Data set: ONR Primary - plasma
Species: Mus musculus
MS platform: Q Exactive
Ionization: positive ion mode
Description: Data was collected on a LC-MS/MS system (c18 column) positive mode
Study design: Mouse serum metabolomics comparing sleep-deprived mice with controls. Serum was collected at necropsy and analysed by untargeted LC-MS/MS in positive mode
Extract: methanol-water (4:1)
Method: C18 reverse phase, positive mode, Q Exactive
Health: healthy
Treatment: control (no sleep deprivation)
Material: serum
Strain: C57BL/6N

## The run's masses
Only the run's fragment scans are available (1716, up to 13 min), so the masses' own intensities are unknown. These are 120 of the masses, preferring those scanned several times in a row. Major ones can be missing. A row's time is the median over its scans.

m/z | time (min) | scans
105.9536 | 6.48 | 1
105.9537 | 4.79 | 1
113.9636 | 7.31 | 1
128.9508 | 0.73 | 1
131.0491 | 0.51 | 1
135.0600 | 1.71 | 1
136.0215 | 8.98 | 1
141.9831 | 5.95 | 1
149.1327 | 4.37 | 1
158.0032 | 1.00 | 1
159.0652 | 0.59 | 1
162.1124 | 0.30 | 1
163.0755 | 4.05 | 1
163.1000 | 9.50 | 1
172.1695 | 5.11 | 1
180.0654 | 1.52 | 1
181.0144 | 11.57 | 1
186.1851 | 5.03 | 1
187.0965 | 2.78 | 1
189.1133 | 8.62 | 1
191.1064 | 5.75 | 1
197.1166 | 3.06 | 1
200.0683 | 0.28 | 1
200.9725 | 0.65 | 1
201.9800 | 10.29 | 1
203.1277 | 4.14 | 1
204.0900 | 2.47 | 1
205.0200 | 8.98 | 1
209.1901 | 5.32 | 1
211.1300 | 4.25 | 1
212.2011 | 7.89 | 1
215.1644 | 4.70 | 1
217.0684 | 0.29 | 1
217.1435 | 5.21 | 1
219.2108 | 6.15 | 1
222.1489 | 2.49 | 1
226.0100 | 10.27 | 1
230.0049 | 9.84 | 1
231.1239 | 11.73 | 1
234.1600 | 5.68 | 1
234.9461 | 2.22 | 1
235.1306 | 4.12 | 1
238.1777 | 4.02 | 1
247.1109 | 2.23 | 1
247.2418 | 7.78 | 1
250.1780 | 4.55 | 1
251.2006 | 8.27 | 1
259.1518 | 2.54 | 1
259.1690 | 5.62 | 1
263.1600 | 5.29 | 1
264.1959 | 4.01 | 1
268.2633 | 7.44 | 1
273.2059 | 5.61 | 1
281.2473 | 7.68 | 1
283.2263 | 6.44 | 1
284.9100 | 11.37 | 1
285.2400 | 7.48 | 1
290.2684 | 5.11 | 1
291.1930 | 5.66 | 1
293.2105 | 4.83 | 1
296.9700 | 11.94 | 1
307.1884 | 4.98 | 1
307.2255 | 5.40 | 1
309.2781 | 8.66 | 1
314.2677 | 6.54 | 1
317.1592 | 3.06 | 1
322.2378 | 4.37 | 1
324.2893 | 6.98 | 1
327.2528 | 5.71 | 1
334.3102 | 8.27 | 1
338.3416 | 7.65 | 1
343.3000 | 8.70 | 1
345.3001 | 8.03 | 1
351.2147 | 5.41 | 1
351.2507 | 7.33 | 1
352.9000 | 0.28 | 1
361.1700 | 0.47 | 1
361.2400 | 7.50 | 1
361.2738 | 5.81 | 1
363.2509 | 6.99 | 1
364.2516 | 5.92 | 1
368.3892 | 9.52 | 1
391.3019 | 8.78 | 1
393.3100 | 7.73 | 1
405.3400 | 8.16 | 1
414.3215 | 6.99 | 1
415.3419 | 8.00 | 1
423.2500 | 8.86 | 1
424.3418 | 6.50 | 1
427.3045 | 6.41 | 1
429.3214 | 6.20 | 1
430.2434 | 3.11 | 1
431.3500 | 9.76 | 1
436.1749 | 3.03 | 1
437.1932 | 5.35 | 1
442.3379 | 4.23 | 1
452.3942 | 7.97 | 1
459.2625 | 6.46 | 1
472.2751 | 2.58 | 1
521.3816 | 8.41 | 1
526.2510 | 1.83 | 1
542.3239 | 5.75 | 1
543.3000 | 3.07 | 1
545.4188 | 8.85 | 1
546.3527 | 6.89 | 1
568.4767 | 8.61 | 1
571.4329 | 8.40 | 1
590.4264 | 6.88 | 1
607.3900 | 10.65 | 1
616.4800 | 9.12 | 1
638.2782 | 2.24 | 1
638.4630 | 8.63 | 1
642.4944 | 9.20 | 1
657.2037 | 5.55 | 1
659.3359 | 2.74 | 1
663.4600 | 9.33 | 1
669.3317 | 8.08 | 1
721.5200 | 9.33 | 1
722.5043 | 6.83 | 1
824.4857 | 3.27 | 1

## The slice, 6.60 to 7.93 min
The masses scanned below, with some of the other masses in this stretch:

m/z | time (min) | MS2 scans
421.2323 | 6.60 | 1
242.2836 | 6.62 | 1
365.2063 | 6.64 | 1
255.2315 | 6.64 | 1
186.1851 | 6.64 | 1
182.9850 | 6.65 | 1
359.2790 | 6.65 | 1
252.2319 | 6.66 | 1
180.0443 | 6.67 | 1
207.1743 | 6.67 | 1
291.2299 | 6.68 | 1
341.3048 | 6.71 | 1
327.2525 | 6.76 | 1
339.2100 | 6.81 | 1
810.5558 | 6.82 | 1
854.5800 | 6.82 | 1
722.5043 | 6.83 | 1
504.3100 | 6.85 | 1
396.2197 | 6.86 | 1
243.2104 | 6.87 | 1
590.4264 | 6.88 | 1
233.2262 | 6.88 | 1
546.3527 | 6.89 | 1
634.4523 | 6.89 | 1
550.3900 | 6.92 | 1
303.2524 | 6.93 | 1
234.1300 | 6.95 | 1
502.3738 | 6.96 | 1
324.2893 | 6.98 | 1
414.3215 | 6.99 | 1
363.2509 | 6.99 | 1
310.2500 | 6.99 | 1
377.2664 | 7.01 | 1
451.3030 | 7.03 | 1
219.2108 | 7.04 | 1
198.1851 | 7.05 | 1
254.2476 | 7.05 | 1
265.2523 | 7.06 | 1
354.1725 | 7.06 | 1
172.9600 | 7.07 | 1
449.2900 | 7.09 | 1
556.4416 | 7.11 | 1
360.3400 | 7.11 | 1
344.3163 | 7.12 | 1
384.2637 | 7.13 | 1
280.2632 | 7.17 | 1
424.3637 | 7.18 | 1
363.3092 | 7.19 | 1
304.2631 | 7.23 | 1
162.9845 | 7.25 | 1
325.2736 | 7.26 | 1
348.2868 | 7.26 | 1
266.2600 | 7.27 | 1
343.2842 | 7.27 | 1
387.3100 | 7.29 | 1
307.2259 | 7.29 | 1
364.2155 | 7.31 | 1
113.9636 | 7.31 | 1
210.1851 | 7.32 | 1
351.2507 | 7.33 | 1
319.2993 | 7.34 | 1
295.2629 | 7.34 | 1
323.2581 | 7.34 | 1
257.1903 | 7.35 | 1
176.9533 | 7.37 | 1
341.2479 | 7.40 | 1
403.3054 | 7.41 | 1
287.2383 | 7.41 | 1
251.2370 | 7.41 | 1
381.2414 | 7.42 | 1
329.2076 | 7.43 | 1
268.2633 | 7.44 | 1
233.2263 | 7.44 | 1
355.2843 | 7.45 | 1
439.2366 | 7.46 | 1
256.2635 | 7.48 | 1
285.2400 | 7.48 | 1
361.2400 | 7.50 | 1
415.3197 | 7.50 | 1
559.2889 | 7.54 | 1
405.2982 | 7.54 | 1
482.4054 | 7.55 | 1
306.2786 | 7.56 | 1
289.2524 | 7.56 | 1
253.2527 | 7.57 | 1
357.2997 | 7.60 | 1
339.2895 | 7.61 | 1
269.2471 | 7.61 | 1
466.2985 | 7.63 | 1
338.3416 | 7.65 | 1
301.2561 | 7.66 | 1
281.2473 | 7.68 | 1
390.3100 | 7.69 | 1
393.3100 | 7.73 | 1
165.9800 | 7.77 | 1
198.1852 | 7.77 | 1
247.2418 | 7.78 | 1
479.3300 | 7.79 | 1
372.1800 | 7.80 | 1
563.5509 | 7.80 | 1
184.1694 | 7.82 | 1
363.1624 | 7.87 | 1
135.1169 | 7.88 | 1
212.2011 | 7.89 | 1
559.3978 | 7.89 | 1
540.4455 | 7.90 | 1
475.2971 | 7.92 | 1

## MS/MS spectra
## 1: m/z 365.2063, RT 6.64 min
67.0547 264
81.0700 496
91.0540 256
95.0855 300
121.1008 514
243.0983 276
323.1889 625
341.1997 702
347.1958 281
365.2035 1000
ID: Precursor loses H2O to 347.1958. Small ions: 121.1008 C9H13+, 95.0855 C7H11+, 91.0540 C7H7+, 81.0700 C6H9+, 67.0547 C5H7+.

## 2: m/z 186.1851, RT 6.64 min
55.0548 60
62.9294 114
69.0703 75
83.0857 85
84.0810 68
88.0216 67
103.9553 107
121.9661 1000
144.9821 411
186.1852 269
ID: Ion formula C11H24NO+; adduct and structure open. May be an in-source fragment. Some main peaks are unassigned, so the spectrum may be mixed.

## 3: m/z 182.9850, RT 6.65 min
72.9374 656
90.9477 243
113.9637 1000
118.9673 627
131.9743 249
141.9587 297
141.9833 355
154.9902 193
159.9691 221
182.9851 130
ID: Reads as inorganic or metal-containing ion.

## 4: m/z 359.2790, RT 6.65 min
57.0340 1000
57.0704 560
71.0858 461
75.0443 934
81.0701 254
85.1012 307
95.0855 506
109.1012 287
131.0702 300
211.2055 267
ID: Ion formula C20H39O5+; adduct and structure open.
Possible structures (probability):
- [3-(2,3-dihydroxypropoxy)-2-hydroxypropyl] tetradecanoate, CCCCCCCCCCCCCC(=O)OCC(O)COCC(O)CO as [M+H-H2O]+ (0.27)
- CCCCCCCCCCCCCC(=O)OC(CO)COCC(O)CO as [M+H-H2O]+ (0.06)
- 2,3-dihydroxypropyl 2-tetradecyloxirane-2-carboxylate, CCCCCCCCCCCCCCC1(C(=O)OCC(O)CO)CO1 as [M+H]+ (0.04)
- not listed (0.63)
Peak assignments:
- 57.0340 = C3H5O+
- 57.0704 = C4H9+
- 71.0858 = C5H11+
- 75.0443 = C3H7O2+
- 81.0701 = C6H9+
- 85.1012 = C6H13+
- 95.0855 = C7H11+
- 109.1012 = C8H13+
- 131.0702 = C6H11O3+
- 211.2055 = C14H27O+

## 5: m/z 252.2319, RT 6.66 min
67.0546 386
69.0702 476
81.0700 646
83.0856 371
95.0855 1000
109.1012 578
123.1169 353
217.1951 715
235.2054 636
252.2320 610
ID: A weak lead: FA 16:2 amide, C16H29NO, [M+H]+.
Peak assignments:
- 67.0546 = C5H7+
- 69.0702 = C5H9+
- 81.0700 = C6H9+
- 83.0856 = C6H11+
- 95.0855 = C7H11+
- 109.1012 = C8H13+
- 123.1169 = C9H15+
- 217.1951 = C16H25+ (H2O + NH3 lost)
- 235.2054 = C16H27O+ (NH3 lost)
- 252.2320 = C16H30NO+ (precursor)

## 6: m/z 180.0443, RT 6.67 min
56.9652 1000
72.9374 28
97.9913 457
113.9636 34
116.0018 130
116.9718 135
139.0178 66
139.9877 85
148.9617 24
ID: Reads as calcium adduct ion (CaC6H10N3O+).

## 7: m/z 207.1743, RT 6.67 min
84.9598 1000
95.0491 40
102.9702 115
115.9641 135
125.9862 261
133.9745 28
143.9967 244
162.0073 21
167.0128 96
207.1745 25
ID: Ion formula probably C14H23O+. This scan alone may not settle the call. Some main peaks are unassigned, so the spectrum may be mixed.

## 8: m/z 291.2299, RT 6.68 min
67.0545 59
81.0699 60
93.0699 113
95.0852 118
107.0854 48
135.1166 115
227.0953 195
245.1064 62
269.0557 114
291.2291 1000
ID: Ion formula probably C17H32NaO2+.
Peak assignments:
- 67.0545 = C5H7+
- 81.0699 = C6H9+
- 93.0699 = C7H9+
- 95.0852 = C7H11+
- 107.0854 = C8H11+
- 135.1166 = C10H15+
- 291.2291 = C17H32NaO2+ (precursor)

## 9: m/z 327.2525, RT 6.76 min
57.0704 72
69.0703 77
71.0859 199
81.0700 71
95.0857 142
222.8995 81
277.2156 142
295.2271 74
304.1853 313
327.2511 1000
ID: Precursor loses CH4O to 295.2271. Small ions: 95.0857 C7H11+, 81.0700 C6H9+, 71.0859 C5H11+, 69.0703 C5H9+, 57.0704 C4H9+.

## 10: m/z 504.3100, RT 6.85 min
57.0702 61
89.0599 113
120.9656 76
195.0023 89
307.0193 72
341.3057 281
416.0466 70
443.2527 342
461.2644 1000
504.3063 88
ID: Small ions: 89.0599 C4H9O2+, 57.0702 C4H9+.

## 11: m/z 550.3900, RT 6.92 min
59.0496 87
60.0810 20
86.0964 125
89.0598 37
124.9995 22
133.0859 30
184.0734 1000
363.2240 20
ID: Likely the lipid LPC 20:1 or its isomer PC O-20:1 (C28H56NO7P, [M+H]+).
Peak assignments:
- 59.0496 = C3H7O+
- 86.0964 = C5H12N+
- 184.0734 = C5H15NO4P+

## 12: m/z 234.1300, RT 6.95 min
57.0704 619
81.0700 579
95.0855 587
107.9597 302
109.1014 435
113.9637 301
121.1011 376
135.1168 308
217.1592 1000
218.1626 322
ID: Small ions: 135.1168 C10H15+, 121.1011 C9H13+, 109.1014 C8H13+, 95.0855 C7H11+, 81.0700 C6H9+, 57.0704 C4H9+.

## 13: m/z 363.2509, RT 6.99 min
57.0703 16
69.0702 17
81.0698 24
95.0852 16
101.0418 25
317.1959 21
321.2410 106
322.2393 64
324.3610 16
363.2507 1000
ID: Ion formula C20H36NaO4+; adduct and structure open. This ion alone may not settle the call.
Peak assignments:
- 57.0703 = C4H9+
- 69.0702 = C5H9+
- 81.0698 = C6H9+
- 95.0852 = C7H11+
- 321.2410 = C18H34NaO3+ (C2H2O lost)
- 363.2507 = C20H36NaO4+ (precursor)

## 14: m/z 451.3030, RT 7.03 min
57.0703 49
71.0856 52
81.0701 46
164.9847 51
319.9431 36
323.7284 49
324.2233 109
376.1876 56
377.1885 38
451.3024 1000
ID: Ion formula probably C24H44NaO6+.

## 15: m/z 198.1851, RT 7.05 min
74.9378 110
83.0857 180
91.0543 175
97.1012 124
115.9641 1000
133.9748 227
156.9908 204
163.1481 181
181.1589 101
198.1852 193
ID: Ion formula C12H24NO+; adduct and structure open. Some main peaks are unassigned, so the spectrum may be mixed.

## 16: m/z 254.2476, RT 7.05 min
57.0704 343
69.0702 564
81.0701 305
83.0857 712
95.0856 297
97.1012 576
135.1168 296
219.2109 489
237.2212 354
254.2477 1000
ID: C16H32NO+; most likely C16H31NO as [M+H]+. No structure assigned. Class: Fatty Acyls.
Peak assignments:
- 57.0704 = C4H9+
- 69.0702 = C5H9+
- 81.0701 = C6H9+
- 83.0857 = C6H11+
- 95.0856 = C7H11+
- 97.1012 = C7H13+
- 135.1168 = C10H15+
- 219.2109 = C16H27+ (H2O + NH3 lost)
- 237.2212 = C16H29O+ (NH3 lost)
- 254.2477 = C16H32NO+ (precursor)

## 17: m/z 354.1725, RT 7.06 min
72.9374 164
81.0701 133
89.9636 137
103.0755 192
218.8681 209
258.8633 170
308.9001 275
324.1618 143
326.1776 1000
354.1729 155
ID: Precursor loses CO to 326.1776, CH2O to 324.1618. Small ions: 103.0755 C5H11O2+, 81.0701 C6H9+. Tentative formulas, best first: C18H28NO4S+, score 0.14.

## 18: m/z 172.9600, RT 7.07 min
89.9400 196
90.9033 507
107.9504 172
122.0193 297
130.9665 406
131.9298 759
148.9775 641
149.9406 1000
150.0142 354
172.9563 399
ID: Reads as inorganic or metal-containing ion.

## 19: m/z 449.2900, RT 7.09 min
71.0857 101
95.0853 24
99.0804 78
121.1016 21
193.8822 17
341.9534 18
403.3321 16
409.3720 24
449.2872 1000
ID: Tentative formulas, best first: C26H41O6+, score 0.56. Top candidate: [M+H]+ of C26H40O6. Under C26H41O6+: peaks explained: 121.1016 C9H13+, 99.0804 C6H11O+, 95.0853 C7H11+, 71.0857 C5H11+.

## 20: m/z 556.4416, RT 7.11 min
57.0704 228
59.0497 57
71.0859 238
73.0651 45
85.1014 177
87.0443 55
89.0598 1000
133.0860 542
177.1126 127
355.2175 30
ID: [M+NH4]+ of C28H58O9; probably Octaethylene glycol monododecyl ether, CCCCCCCCCCCCOCCOCCOCCOCCOCCOCCOCCOCCO or a near isomer. Class: Organooxygen compounds.
Peak assignments:
- 57.0704 = C4H9+
- 59.0497 = C3H7O+
- 71.0859 = C5H11+
- 73.0651 = C4H9O+
- 85.1014 = C6H13+
- 87.0443 = C4H7O2+
- 89.0598 = C4H9O2+
- 133.0860 = C6H13O3+
- 177.1126 = C8H17O4+

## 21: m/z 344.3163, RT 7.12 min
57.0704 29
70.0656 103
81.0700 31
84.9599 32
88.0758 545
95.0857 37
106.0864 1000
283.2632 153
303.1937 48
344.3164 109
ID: [M+H]+ of C20H41NO3; probably N,N-bis(2-hydroxyethyl)hexadecanamide, CCCCCCCCCCCCCCCC(=O)N(CCO)CCO or a near isomer. Class: Fatty Acyls.
Peak assignments:
- 70.0656 = C4H8N+
- 88.0758 = C4H10NO+
- 106.0864 = C4H12NO2+
- 283.2632 = C18H35O2+ (C2H7NO lost)
- 344.3164 = C20H42NO3+ (precursor)

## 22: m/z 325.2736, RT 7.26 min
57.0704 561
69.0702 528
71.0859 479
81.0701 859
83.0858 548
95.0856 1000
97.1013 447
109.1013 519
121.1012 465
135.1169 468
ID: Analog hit: FA 18:1 | [M+H]+ | delta +42.0106 | +C2H2O. That gives C20H36O3 ([M+H]+).
Peak assignments:
- 57.0704 = C4H9+
- 69.0702 = C5H9+
- 71.0859 = C5H11+
- 81.0701 = C6H9+
- 83.0858 = C6H11+
- 95.0856 = C7H11+
- 97.1013 = C7H13+
- 109.1013 = C8H13+
- 121.1012 = C9H13+
- 135.1169 = C10H15+

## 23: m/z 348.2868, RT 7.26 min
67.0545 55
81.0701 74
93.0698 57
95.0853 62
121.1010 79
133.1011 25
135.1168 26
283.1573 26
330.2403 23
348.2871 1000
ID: Ion formula C20H39NNaO2+; adduct and structure open. This ion alone may not settle the call.
Peak assignments:
- 67.0545 = C5H7+
- 81.0701 = C6H9+
- 93.0698 = C7H9+
- 95.0853 = C7H11+
- 121.1010 = C9H13+
- 133.1011 = C10H13+
- 135.1168 = C10H15+
- 348.2871 = C20H39NNaO2+ (precursor)

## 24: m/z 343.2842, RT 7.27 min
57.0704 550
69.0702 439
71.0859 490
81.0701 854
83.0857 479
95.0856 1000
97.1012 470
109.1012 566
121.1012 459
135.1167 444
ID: C20H39O4+; most likely C20H38O4 as [M+H]+. No structure assigned.
Possible structures for C20H38O4 [M+H]+ (probability):
- Eicosanedioic acid, O=C(O)CCCCCCCCCCCCCCCCCCC(=O)O (0.42)
- not listed (0.58)
Peak assignments:
- 57.0704 = C4H9+
- 69.0702 = C5H9+
- 71.0859 = C5H11+
- 81.0701 = C6H9+
- 83.0857 = C6H11+
- 95.0856 = C7H11+
- 97.1012 = C7H13+
- 109.1012 = C8H13+
- 121.1012 = C9H13+
- 135.1167 = C10H15+

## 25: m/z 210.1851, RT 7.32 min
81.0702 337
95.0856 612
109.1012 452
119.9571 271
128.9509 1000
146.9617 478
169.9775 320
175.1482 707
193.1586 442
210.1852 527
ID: Ion formula C13H24NO+; adduct and structure open.
Peak assignments:
- 81.0702 = C6H9+
- 95.0856 = C7H11+
- 109.1012 = C8H13+
- 175.1482 = C13H19+ (H2O + NH3 lost)
- 193.1586 = C13H21O+ (NH3 lost)
- 210.1852 = C13H24NO+ (precursor)

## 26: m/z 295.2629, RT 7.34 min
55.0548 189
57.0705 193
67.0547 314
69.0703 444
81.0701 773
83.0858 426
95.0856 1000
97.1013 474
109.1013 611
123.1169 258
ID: Ion formula C19H35O2+; adduct and structure open. Class: Fatty Acyls.
Peak assignments:
- 55.0548 = C4H7+
- 57.0705 = C4H9+
- 67.0547 = C5H7+
- 69.0703 = C5H9+
- 81.0701 = C6H9+
- 83.0858 = C6H11+
- 95.0856 = C7H11+
- 97.1013 = C7H13+
- 109.1013 = C8H13+
- 123.1169 = C9H15+

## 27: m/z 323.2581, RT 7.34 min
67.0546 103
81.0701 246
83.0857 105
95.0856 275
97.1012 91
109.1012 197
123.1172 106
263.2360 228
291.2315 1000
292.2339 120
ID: Ion formula C20H35O3+; adduct and structure open.
Peak assignments:
- 67.0546 = C5H7+
- 81.0701 = C6H9+
- 83.0857 = C6H11+
- 95.0856 = C7H11+
- 97.1012 = C7H13+
- 109.1012 = C8H13+
- 123.1172 = C9H15+
- 263.2360 = C18H31O+ (C2H4O2 lost)
- 291.2315 = C19H31O2+ (CH4O lost)

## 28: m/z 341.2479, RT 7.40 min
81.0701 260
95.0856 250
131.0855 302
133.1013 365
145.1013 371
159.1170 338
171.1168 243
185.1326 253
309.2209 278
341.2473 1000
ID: Ion formula C23H33O2+; adduct and structure open.
Peak assignments:
- 81.0701 = C6H9+
- 95.0856 = C7H11+
- 131.0855 = C10H11+
- 133.1013 = C10H13+
- 145.1013 = C11H13+
- 159.1170 = C12H15+
- 171.1168 = C13H15+
- 185.1326 = C14H17+
- 309.2209 = C22H29O+ (CH4O lost)
- 341.2473 = C23H33O2+ (precursor)

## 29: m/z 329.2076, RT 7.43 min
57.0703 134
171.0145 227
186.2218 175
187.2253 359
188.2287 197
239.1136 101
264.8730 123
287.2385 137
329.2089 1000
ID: Ion formula C19H30NaO3+; adduct and structure open. This ion alone may not settle the call.

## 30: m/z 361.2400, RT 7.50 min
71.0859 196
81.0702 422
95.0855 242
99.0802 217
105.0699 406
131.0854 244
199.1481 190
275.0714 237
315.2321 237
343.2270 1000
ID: Small ions: 131.0854 C10H11+, 105.0699 C8H9+, 95.0855 C7H11+, 81.0702 C6H9+, 71.0859 C5H11+.

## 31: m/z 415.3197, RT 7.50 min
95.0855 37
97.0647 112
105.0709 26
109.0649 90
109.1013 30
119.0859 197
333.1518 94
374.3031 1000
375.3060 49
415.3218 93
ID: Ion formula probably C27H43O3+. Some main peaks are unassigned, so the spectrum may be mixed.

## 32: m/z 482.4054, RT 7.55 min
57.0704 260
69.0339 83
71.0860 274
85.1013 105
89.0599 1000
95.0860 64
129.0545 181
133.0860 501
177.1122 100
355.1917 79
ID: C25H56NO7+; most likely C25H52O7 as [M+NH4]+. No structure assigned. Class: Organooxygen compounds.
Peak assignments:
- 57.0704 = C4H9+
- 69.0339 = C4H5O+
- 71.0860 = C5H11+
- 85.1013 = C6H13+
- 95.0860 = C7H11+
- 129.0545 = C6H9O3+

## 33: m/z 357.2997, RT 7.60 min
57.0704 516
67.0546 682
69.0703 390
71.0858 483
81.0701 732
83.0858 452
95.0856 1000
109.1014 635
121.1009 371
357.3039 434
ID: C21H41O4+; most likely C21H40O4 as [M+H]+. No structure assigned. Class: Fatty Acyls.
Possible structures for C21H40O4 [M+H]+ (probability):
- Japanic acid, O=C(O)CCCCCCCCCCCCCCCCCCCC(=O)O (0.46)
- not listed (0.54)
Peak assignments:
- 57.0704 = C4H9+
- 67.0546 = C5H7+
- 69.0703 = C5H9+
- 71.0858 = C5H11+
- 81.0701 = C6H9+
- 83.0858 = C6H11+
- 95.0856 = C7H11+
- 109.1014 = C8H13+
- 121.1009 = C9H13+
- 357.3039 = C21H41O4+ (precursor)

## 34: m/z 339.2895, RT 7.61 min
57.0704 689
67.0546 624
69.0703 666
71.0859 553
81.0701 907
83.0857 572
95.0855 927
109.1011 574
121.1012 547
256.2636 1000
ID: Elutes with scan 33, and together they fit one molecule, C21H40O4, as [M+H]+ there and [M+H-H2O]+ here. The ion is then C21H39O3+.
Peak assignments:
- 57.0704 = C4H9+
- 67.0546 = C5H7+
- 69.0703 = C5H9+
- 71.0859 = C5H11+
- 81.0701 = C6H9+
- 83.0857 = C6H11+
- 95.0855 = C7H11+
- 109.1011 = C8H13+
- 121.1012 = C9H13+

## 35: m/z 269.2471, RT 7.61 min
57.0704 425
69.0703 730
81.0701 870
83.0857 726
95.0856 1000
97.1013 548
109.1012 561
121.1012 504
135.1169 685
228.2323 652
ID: Ion formula C17H33O2+; adduct and structure open. Class: Fatty Acyls.
Possible structures for C17H34O3 [M+H-H2O]+ (probability):
- methyl 7-hydroxyhexadecanoate, CCCCCCCCCC(O)CCCCCC(=O)OC (0.07)
- methyl 10-hydroxyhexadecanoate, CCCCCCC(O)CCCCCCCCC(=O)OC (0.07)
- methyl 8-hydroxyhexadecanoate, CCCCCCCCC(O)CCCCCCC(=O)OC (0.06)
- methyl 6-hydroxyhexadecanoate, CCCCCCCCCCC(O)CCCCC(=O)OC (0.05)
- methyl 9-hydroxyhexadecanoate, CCCCCCCC(O)CCCCCCCC(=O)OC (0.03)
- not listed (0.72)
Peak assignments:
- 57.0704 = C4H9+
- 69.0703 = C5H9+
- 81.0701 = C6H9+
- 83.0857 = C6H11+
- 95.0856 = C7H11+
- 97.1013 = C7H13+
- 109.1012 = C8H13+
- 121.1012 = C9H13+
- 135.1169 = C10H15+

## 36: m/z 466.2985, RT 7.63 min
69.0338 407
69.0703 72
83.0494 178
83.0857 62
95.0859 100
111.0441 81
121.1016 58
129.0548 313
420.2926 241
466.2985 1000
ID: The ion is best explained as C26H44NO4S+.
Peak assignments:
- 69.0338 = C4H5O+
- 69.0703 = C5H9+
- 83.0494 = C5H7O+
- 83.0857 = C6H11+
- 95.0859 = C7H11+
- 111.0441 = C6H7O2+
- 121.1016 = C9H13+
- 129.0548 = C6H9O3+
- 420.2926 = C25H42NO2S+ (CH2O2 lost)
- 466.2985 = C26H44NO4S+ (precursor)

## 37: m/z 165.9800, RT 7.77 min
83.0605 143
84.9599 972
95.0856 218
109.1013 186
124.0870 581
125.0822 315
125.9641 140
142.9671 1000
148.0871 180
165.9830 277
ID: Reads as inorganic or metal-containing ion. This scan alone may not settle the call.

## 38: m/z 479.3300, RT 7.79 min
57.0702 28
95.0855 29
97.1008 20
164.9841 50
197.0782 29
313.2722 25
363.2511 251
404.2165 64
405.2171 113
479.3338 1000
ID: Small ions: 97.1008 C7H13+, 95.0855 C7H11+, 57.0702 C4H9+.

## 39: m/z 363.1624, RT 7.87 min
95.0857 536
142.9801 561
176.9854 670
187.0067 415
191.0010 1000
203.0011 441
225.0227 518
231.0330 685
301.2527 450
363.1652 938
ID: Small ions: 95.0857 C7H11+.

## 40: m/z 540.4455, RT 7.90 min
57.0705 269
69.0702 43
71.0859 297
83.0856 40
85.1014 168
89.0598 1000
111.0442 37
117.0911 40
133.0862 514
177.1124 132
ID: C28H62NO8+; most likely C28H58O8 as [M+NH4]+. No structure assigned. Class: Organooxygen compounds.
Possible structures for C28H58O8 [M+NH4]+ (probability):
- CCCCCCCCCCCCCCOCCOCCOCCOCCOCCOCCOCCO (0.48)
- not listed (0.52)
Peak assignments:
- 57.0705 = C4H9+
- 69.0702 = C5H9+
- 71.0859 = C5H11+
- 85.1014 = C6H13+

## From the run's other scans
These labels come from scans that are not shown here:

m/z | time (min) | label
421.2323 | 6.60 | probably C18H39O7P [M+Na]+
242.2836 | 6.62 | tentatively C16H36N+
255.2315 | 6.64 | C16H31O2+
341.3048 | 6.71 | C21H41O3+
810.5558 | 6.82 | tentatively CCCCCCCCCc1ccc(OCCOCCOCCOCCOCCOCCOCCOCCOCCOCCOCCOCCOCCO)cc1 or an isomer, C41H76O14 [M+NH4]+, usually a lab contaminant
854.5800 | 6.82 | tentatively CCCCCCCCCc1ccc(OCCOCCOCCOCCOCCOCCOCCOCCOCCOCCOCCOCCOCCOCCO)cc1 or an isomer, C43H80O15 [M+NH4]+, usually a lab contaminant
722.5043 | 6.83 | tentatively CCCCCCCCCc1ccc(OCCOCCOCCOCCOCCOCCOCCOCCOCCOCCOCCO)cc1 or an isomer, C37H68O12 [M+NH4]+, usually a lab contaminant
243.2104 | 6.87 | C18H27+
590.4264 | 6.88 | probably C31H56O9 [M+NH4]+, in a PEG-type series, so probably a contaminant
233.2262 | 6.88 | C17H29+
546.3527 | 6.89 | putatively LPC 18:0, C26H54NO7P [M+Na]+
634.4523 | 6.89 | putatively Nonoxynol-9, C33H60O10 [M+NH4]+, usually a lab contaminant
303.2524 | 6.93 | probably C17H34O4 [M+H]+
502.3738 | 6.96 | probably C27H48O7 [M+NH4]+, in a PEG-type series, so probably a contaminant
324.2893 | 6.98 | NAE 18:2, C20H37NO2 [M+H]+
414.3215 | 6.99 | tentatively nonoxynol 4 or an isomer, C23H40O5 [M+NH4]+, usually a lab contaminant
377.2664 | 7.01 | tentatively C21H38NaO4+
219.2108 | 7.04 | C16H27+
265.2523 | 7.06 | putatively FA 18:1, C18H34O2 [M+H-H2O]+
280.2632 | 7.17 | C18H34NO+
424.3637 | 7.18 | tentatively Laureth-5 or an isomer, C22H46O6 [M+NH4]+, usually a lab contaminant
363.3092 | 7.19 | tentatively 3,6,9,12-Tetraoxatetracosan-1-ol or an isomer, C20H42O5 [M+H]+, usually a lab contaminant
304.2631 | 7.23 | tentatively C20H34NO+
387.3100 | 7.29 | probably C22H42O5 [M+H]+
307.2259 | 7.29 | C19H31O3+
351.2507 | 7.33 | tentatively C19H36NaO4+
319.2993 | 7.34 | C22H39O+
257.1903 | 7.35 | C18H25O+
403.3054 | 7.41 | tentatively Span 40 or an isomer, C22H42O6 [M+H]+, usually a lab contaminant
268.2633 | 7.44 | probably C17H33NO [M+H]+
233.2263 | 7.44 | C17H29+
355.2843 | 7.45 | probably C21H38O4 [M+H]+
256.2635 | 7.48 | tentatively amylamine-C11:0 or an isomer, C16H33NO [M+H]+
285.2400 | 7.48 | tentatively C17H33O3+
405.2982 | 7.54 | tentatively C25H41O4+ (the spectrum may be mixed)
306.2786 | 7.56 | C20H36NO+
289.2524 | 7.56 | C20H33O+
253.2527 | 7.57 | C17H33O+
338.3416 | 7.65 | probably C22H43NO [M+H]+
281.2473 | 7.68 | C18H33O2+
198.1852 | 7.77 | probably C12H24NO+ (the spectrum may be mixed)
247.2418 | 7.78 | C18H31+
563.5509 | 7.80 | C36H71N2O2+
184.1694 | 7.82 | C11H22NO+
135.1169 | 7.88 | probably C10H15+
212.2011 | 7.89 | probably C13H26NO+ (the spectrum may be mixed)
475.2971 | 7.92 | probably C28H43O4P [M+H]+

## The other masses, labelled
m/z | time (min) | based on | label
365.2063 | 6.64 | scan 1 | unassigned
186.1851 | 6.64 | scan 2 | probably C11H24NO+ (the spectrum may be mixed)
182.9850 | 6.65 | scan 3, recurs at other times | probably an inorganic or metal-containing ion (perhaps background, or a peak's tail)
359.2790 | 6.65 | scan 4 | C20H39O5+
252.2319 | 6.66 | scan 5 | tentatively FA 16:2 amide, C16H29NO [M+H]+
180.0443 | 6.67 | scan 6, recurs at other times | probably a calcium adduct ion (perhaps background, or a peak's tail)
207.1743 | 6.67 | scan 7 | tentatively C14H23O+ (the spectrum may be mixed)
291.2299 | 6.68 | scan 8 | tentatively C17H32NaO2+
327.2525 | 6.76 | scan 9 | unassigned
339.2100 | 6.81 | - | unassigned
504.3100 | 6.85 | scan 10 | unassigned
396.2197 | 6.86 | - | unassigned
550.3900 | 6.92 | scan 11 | likely LPC 20:1 or its isomer PC O-20:1, C28H56NO7P [M+H]+
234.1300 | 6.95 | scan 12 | unassigned
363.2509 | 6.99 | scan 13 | probably C20H36NaO4+
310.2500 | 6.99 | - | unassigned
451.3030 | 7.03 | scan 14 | tentatively C24H44NaO6+
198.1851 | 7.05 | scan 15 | probably C12H24NO+ (the spectrum may be mixed)
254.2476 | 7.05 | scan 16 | probably C16H31NO [M+H]+
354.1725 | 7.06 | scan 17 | unassigned
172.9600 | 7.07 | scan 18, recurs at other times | probably an inorganic or metal-containing ion (perhaps background, or a peak's tail)
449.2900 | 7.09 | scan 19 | unassigned
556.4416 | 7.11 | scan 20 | likely Octaethylene glycol monododecyl ether or an isomer, C28H58O9 [M+NH4]+, usually a lab contaminant
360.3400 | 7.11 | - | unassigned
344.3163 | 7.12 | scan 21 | likely N,N-bis(2-hydroxyethyl)hexadecanamide or an isomer, C20H41NO3 [M+H]+, usually a lab contaminant
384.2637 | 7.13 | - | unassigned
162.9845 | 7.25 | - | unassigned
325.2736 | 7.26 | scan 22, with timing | probably [M+H-H2O]+ of the molecule that gives 343.2842 (C20H38O4)
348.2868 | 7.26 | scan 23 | probably C20H39NNaO2+
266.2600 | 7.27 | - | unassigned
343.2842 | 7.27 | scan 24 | probably C20H38O4 [M+H]+
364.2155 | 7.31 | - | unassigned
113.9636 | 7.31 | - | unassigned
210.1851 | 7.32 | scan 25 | C13H24NO+
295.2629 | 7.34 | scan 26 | C19H35O2+
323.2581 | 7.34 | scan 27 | C20H35O3+
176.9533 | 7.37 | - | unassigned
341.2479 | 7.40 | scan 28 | C23H33O2+
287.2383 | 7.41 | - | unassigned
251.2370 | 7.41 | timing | probably [M+H-NH3]+ of the molecule that gives 268.2633 (C17H33NO)
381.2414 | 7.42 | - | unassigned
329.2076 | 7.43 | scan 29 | probably C19H30NaO3+
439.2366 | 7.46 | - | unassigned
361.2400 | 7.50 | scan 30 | unassigned
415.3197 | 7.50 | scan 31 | tentatively C27H43O3+ (the spectrum may be mixed)
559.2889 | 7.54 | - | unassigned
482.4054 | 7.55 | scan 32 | probably C25H52O7 [M+NH4]+
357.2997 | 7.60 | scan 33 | probably C21H40O4 [M+H]+
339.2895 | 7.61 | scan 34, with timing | probably [M+H-H2O]+ of the molecule that gives 357.2997 (C21H40O4)
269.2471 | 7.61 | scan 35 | C17H33O2+
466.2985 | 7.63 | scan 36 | C26H44NO4S+
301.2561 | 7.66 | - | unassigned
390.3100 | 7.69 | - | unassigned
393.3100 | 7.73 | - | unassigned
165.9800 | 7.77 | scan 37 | probably an inorganic or metal-containing ion
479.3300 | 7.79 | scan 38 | unassigned
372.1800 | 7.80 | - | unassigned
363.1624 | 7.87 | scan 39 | unassigned
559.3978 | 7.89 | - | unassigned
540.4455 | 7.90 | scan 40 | probably C28H58O8 [M+NH4]+

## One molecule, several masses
- At 7.27 min, 2 masses probably come from one molecule, C20H38O4: 343.2842 [M+H]+ and 325.2736 [M+H-H2O]+.
- At 7.44 min, 2 masses probably come from one molecule, C17H33NO: 268.2633 [M+H]+ and 251.2370 [M+H-NH3]+.
- At 7.60 min, 2 masses probably come from one molecule, C21H40O4: 357.2997 [M+H]+ and 339.2895 [M+H-H2O]+.